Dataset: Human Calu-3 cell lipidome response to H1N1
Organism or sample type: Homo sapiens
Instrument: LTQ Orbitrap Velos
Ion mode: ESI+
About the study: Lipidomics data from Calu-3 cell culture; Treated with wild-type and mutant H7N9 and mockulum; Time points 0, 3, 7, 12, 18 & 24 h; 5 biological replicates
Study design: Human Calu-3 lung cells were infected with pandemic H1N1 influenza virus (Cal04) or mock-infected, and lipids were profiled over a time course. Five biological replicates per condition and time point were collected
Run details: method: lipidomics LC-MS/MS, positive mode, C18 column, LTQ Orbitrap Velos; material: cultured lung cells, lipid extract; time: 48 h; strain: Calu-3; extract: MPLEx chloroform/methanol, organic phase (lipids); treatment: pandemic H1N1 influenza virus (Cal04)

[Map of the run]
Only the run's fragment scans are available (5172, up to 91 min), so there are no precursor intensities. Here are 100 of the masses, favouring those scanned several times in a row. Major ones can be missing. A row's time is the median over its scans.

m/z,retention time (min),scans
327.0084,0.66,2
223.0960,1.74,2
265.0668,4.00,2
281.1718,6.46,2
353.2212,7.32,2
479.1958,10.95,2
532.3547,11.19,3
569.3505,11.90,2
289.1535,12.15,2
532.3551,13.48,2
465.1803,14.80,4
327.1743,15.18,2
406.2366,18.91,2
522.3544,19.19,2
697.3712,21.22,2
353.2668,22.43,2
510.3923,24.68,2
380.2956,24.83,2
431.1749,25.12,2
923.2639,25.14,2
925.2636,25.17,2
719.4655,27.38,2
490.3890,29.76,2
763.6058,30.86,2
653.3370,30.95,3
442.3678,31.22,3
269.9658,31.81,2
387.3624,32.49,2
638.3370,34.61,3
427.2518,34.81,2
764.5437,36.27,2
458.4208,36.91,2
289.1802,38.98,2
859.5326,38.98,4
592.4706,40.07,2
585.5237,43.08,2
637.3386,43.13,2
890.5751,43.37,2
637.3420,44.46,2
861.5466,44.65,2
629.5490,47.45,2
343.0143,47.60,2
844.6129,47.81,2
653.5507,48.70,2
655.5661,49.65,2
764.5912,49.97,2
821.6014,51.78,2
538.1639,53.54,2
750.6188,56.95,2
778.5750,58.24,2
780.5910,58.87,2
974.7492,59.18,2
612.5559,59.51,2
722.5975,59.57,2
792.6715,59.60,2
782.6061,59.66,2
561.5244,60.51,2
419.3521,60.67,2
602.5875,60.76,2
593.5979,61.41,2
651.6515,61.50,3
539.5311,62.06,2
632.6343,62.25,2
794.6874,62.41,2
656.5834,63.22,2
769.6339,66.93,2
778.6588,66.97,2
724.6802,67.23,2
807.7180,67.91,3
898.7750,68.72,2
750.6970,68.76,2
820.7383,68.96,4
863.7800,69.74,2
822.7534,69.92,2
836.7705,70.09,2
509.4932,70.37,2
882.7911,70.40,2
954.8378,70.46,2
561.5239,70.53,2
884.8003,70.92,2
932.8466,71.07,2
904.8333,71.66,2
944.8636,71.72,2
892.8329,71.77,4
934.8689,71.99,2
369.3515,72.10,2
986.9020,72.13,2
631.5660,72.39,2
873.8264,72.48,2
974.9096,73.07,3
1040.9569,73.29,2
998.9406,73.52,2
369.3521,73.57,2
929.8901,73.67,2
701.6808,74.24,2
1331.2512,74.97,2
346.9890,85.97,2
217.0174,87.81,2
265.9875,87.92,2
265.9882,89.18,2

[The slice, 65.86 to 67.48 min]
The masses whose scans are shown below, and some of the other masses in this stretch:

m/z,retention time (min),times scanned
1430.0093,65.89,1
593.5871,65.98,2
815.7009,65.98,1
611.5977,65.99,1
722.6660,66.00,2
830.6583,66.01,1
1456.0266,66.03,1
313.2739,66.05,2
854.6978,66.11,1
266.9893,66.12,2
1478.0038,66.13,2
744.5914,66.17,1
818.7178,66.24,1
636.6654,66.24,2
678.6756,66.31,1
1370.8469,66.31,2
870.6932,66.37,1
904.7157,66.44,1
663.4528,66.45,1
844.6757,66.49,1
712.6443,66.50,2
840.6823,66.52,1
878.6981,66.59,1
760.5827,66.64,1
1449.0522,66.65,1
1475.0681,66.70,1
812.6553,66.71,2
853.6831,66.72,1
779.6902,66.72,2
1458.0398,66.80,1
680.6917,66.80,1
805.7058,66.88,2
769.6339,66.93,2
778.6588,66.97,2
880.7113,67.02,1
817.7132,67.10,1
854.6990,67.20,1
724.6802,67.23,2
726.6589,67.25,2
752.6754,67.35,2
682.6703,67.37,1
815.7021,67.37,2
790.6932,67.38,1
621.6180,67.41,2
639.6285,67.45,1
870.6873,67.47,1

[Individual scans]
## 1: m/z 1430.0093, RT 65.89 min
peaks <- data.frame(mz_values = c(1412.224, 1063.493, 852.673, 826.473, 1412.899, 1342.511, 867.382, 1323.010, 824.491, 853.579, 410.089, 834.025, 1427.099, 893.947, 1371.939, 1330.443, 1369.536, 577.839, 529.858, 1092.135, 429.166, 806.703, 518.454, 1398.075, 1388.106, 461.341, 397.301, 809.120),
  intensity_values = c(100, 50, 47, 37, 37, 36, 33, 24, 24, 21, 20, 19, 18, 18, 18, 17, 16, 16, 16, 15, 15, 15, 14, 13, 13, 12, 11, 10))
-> Ion formula probably C79H147O17P2+. Another ion of the same compound would help confirm this. Some main peaks are unassigned, so the spectrum may be mixed.

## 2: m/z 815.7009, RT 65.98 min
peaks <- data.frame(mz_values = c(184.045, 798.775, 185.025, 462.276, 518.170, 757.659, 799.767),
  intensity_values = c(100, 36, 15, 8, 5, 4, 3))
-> Composition C47H96N2O6P+; not identified further.

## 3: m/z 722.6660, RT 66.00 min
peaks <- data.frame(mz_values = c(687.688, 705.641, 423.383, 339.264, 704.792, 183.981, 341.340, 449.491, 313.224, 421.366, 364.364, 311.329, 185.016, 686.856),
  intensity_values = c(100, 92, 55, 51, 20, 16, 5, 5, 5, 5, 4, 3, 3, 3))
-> Ion formula probably C45H88NO5+. Some main peaks are unassigned, so the spectrum may be mixed.

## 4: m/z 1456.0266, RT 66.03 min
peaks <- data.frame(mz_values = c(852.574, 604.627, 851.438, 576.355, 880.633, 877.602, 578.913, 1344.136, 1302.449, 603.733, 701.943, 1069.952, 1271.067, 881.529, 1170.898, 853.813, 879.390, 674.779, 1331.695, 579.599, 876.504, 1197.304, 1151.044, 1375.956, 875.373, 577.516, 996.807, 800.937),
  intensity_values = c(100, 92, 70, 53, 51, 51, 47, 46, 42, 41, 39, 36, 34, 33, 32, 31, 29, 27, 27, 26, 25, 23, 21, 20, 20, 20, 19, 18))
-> Ion formula probably C81H149O17P2+. Another ion of the same compound would help confirm this. Some main peaks are unassigned, so the spectrum may be mixed.

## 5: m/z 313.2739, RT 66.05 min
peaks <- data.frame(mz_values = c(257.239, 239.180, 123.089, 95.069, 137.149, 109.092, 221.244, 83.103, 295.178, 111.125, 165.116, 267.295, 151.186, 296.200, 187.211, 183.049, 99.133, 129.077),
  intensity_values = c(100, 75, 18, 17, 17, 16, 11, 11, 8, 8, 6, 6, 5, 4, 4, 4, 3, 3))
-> Composition C19H37O3+; not identified further. A better scan would help confirm this.

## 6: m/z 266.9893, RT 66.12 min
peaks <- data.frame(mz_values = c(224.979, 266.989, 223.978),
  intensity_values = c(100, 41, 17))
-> Likely inorganic or metal-containing ion.

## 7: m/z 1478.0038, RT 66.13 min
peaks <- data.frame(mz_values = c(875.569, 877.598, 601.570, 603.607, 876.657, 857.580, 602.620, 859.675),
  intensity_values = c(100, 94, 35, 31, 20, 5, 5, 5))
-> Ion formula probably C81H148NaO17P2+. A better scan would help confirm this. Some main peaks are unassigned, so the spectrum may be mixed.

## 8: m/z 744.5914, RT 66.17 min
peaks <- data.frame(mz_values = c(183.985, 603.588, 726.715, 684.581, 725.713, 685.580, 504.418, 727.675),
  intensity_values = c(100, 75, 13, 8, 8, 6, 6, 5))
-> Ion formula probably C42H83NO7P+. A better scan would help confirm this.

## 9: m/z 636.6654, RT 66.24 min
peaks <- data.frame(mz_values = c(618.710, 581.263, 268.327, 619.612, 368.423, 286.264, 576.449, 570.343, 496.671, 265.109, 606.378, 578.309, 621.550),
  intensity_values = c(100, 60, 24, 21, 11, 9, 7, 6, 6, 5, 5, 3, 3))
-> Composition C42H86NO2+; not identified further. A better scan would help confirm this. Some main peaks are unassigned, so the spectrum may be mixed.

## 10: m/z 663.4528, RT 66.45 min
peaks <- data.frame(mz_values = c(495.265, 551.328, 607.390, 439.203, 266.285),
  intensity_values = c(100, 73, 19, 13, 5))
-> [M+H]+ of C42H63O4P, probably Tris(2,4-di-tert-butylphenyl)phosphate, CC(C)(C)c1ccc(OP(=O)(Oc2ccc(C(C)(C)C)cc2C(C)(C)C)Oc2ccc(C(C)(C)C)cc2C(C)(C)C)c(C(C)(C)C)c1.
Fragment ions: 607.390 = C38H56O4P+ (loss of C4H8) | 551.328 = C34H48O4P+ | 495.265 = C30H40O4P+ | 439.203 = C26H32O4P+
Chance of each structure for C42H63O4P [M+H]+: Tris(2,4-di-tert-butylphenyl)phosphate, CC(C)(C)c1ccc(OP(=O)(Oc2ccc(C(C)(C)C)cc2C(C)(C)C)Oc2ccc(C(C)(C)C)cc2C(C)(C)C)c(C(C)(C)C)c1 (0.80) | tris(3,5-ditert-butylphenyl) phosphate, CC(C)(C)c1cc(OP(=O)(Oc2cc(C(C)(C)C)cc(C(C)(C)C)c2)Oc2cc(C(C)(C)C)cc(C(C)(C)C)c2)cc(C(C)(C)C)c1 (0.04) | none of these (0.16)

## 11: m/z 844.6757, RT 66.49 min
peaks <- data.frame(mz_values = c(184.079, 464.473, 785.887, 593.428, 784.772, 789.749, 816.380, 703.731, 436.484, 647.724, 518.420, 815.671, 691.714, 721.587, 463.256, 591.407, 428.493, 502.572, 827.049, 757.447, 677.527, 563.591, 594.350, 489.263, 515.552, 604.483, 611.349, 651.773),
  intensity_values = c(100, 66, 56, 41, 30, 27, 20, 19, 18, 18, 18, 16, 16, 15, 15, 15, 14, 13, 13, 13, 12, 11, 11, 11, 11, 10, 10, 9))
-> Ion formula probably C48H95NO8P+. A better scan would help confirm this.

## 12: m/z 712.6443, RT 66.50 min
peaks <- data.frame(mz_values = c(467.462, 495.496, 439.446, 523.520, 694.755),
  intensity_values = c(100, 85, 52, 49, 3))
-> Composition C43H86NO6+; not identified further. A better scan would help confirm this. Some main peaks are unassigned, so the spectrum may be mixed.

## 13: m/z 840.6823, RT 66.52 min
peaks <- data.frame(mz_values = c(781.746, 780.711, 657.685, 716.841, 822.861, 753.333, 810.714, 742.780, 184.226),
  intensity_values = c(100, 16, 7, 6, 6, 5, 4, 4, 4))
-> Composition C49H95NO7P+; not identified further. A better scan would help confirm this.

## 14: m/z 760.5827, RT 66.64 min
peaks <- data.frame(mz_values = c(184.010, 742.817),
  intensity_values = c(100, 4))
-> Ion formula probably C42H83NO8P+. A better scan would help confirm this.

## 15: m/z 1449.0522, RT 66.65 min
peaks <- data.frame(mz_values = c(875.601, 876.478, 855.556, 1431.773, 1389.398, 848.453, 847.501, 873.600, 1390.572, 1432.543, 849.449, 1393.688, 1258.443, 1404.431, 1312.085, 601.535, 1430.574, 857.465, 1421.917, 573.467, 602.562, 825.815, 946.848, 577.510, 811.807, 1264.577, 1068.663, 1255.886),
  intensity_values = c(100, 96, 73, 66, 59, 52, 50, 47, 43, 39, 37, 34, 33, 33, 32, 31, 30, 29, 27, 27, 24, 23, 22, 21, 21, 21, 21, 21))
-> Ion formula probably C79H152NO17P2+. Some main peaks are unassigned, so the spectrum may be mixed.

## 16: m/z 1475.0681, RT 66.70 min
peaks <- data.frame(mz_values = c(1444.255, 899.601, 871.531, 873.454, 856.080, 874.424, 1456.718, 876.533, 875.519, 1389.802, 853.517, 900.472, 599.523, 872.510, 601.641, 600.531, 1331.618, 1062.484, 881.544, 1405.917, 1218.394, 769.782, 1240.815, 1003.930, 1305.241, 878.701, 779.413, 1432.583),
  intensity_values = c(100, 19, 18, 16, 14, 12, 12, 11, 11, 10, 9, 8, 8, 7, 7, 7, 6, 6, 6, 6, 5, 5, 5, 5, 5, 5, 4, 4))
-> Ion formula probably C81H154NO17P2+. A better scan would help confirm this. Some main peaks are unassigned, so the spectrum may be mixed.

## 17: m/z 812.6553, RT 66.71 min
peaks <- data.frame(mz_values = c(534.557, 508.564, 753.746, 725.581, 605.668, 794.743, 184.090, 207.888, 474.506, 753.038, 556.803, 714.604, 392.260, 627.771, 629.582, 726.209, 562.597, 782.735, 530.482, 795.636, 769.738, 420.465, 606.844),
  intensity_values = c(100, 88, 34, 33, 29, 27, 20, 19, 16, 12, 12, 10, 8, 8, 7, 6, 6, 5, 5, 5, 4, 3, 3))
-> Ion formula probably C47H91NO7P+. A better scan would help confirm this.

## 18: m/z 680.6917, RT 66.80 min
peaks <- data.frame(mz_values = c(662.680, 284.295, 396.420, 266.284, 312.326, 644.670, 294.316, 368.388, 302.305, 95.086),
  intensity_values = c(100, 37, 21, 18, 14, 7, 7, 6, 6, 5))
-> Probably Cer 44:0;O2, C44H89NO3, as [M+H]+.
Fragment ions: 662.680 = C44H88NO2+ (loss of H2O) | 644.670 = C44H86NO+ (loss of 2 H2O) | 396.420 = C26H54NO+ | 368.388 = C24H50NO+ | 312.326 = C20H42NO+ | 302.305 = C18H40NO2+ | 294.316 = C20H40N+ | 284.295 = C18H38NO+ | 266.284 = C18H36N+ | 95.086 = C7H11+

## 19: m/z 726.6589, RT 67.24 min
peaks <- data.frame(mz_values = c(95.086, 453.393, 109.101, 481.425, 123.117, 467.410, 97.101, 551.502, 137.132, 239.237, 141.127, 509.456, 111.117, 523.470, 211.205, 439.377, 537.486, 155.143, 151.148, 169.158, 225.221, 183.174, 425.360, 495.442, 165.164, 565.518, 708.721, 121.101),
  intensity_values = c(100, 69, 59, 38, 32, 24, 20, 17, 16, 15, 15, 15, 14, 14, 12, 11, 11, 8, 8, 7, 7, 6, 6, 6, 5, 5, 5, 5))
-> Level 3: TG 41:0 | C44H84O6 | [M+NH4]+.
Fragment ions: 565.518 = C36H69O4+ | 551.502 = C35H67O4+ | 537.486 = C34H65O4+ | 523.470 = C33H63O4+ | 509.456 = C32H61O4+ | 495.442 = C31H59O4+ | 481.425 = C30H57O4+ | 467.410 = C29H55O4+ | 453.393 = C28H53O4+ | 439.377 = C27H51O4+ | 239.237 = C16H31O+ | 225.221 = C15H29O+ | 211.205 = C14H27O+ | 183.174 = C12H23O+ | 169.158 = C11H21O+ | 165.164 = C12H21+ | 155.143 = C10H19O+ | 151.148 = C11H19+ | 141.127 = C9H17O+ | 137.132 = C10H17+ | 123.117 = C9H15+ | 121.101 = C9H13+ | 111.117 = C8H15+ | 109.101 = C8H13+ | 97.101 = C7H13+ | 95.086 = C7H11+

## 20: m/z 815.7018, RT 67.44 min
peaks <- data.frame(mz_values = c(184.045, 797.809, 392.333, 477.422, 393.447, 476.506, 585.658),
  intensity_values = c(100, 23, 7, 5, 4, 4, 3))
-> Ion formula probably C47H96N2O6P+.
Fragment ions: 393.447 = C28H57+ | 392.333 = C28H42N+

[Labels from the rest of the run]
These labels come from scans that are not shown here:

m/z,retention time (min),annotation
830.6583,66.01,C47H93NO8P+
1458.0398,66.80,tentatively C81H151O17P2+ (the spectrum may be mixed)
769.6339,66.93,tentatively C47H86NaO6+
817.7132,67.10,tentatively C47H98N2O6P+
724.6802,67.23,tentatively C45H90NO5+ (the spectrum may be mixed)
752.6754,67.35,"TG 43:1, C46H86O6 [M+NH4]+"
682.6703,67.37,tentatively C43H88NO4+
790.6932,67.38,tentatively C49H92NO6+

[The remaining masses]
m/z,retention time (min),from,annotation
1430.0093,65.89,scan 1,tentatively C79H147O17P2+ (the spectrum may be mixed)
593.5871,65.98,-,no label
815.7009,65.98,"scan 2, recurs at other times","C47H96N2O6P+ (perhaps background, or a peak's tail)"
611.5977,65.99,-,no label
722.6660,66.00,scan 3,tentatively C45H88NO5+ (the spectrum may be mixed)
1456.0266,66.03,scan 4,tentatively C81H149O17P2+ (the spectrum may be mixed)
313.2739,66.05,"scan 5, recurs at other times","probably C19H37O3+ (perhaps background, or a peak's tail)"
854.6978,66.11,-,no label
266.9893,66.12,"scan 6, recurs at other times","probably an inorganic or metal-containing ion (perhaps background, or a peak's tail)"
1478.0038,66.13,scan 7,tentatively C81H148NaO17P2+ (the spectrum may be mixed)
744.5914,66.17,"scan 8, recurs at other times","tentatively C42H83NO7P+ (perhaps background, or a peak's tail)"
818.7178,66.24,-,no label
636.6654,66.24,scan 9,probably C42H86NO2+ (the spectrum may be mixed)
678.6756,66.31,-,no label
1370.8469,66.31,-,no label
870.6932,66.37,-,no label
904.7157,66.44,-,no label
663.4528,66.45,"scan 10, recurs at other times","likely Tris(2,4-di-tert-butylphenyl)phosphate, C42H63O4P [M+H]+, usually a lab contaminant (perhaps background, or a peak's tail)"
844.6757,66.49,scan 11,tentatively C48H95NO8P+
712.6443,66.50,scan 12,probably C43H86NO6+ (the spectrum may be mixed)
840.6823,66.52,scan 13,probably C49H95NO7P+
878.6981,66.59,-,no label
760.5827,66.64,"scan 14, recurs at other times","tentatively C42H83NO8P+ (perhaps background, or a peak's tail)"
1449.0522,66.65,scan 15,tentatively C79H152NO17P2+ (the spectrum may be mixed)
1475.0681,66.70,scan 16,tentatively C81H154NO17P2+ (the spectrum may be mixed)
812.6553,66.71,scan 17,tentatively C47H91NO7P+
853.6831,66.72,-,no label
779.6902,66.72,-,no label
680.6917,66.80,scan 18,"likely Cer 44:0;O2, C44H89NO3 [M+H]+"
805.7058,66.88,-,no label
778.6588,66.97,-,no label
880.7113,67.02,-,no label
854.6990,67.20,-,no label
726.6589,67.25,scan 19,"TG 41:0, C44H84O6 [M+NH4]+"
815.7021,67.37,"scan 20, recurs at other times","tentatively C47H96N2O6P+ (perhaps background, or a peak's tail)"
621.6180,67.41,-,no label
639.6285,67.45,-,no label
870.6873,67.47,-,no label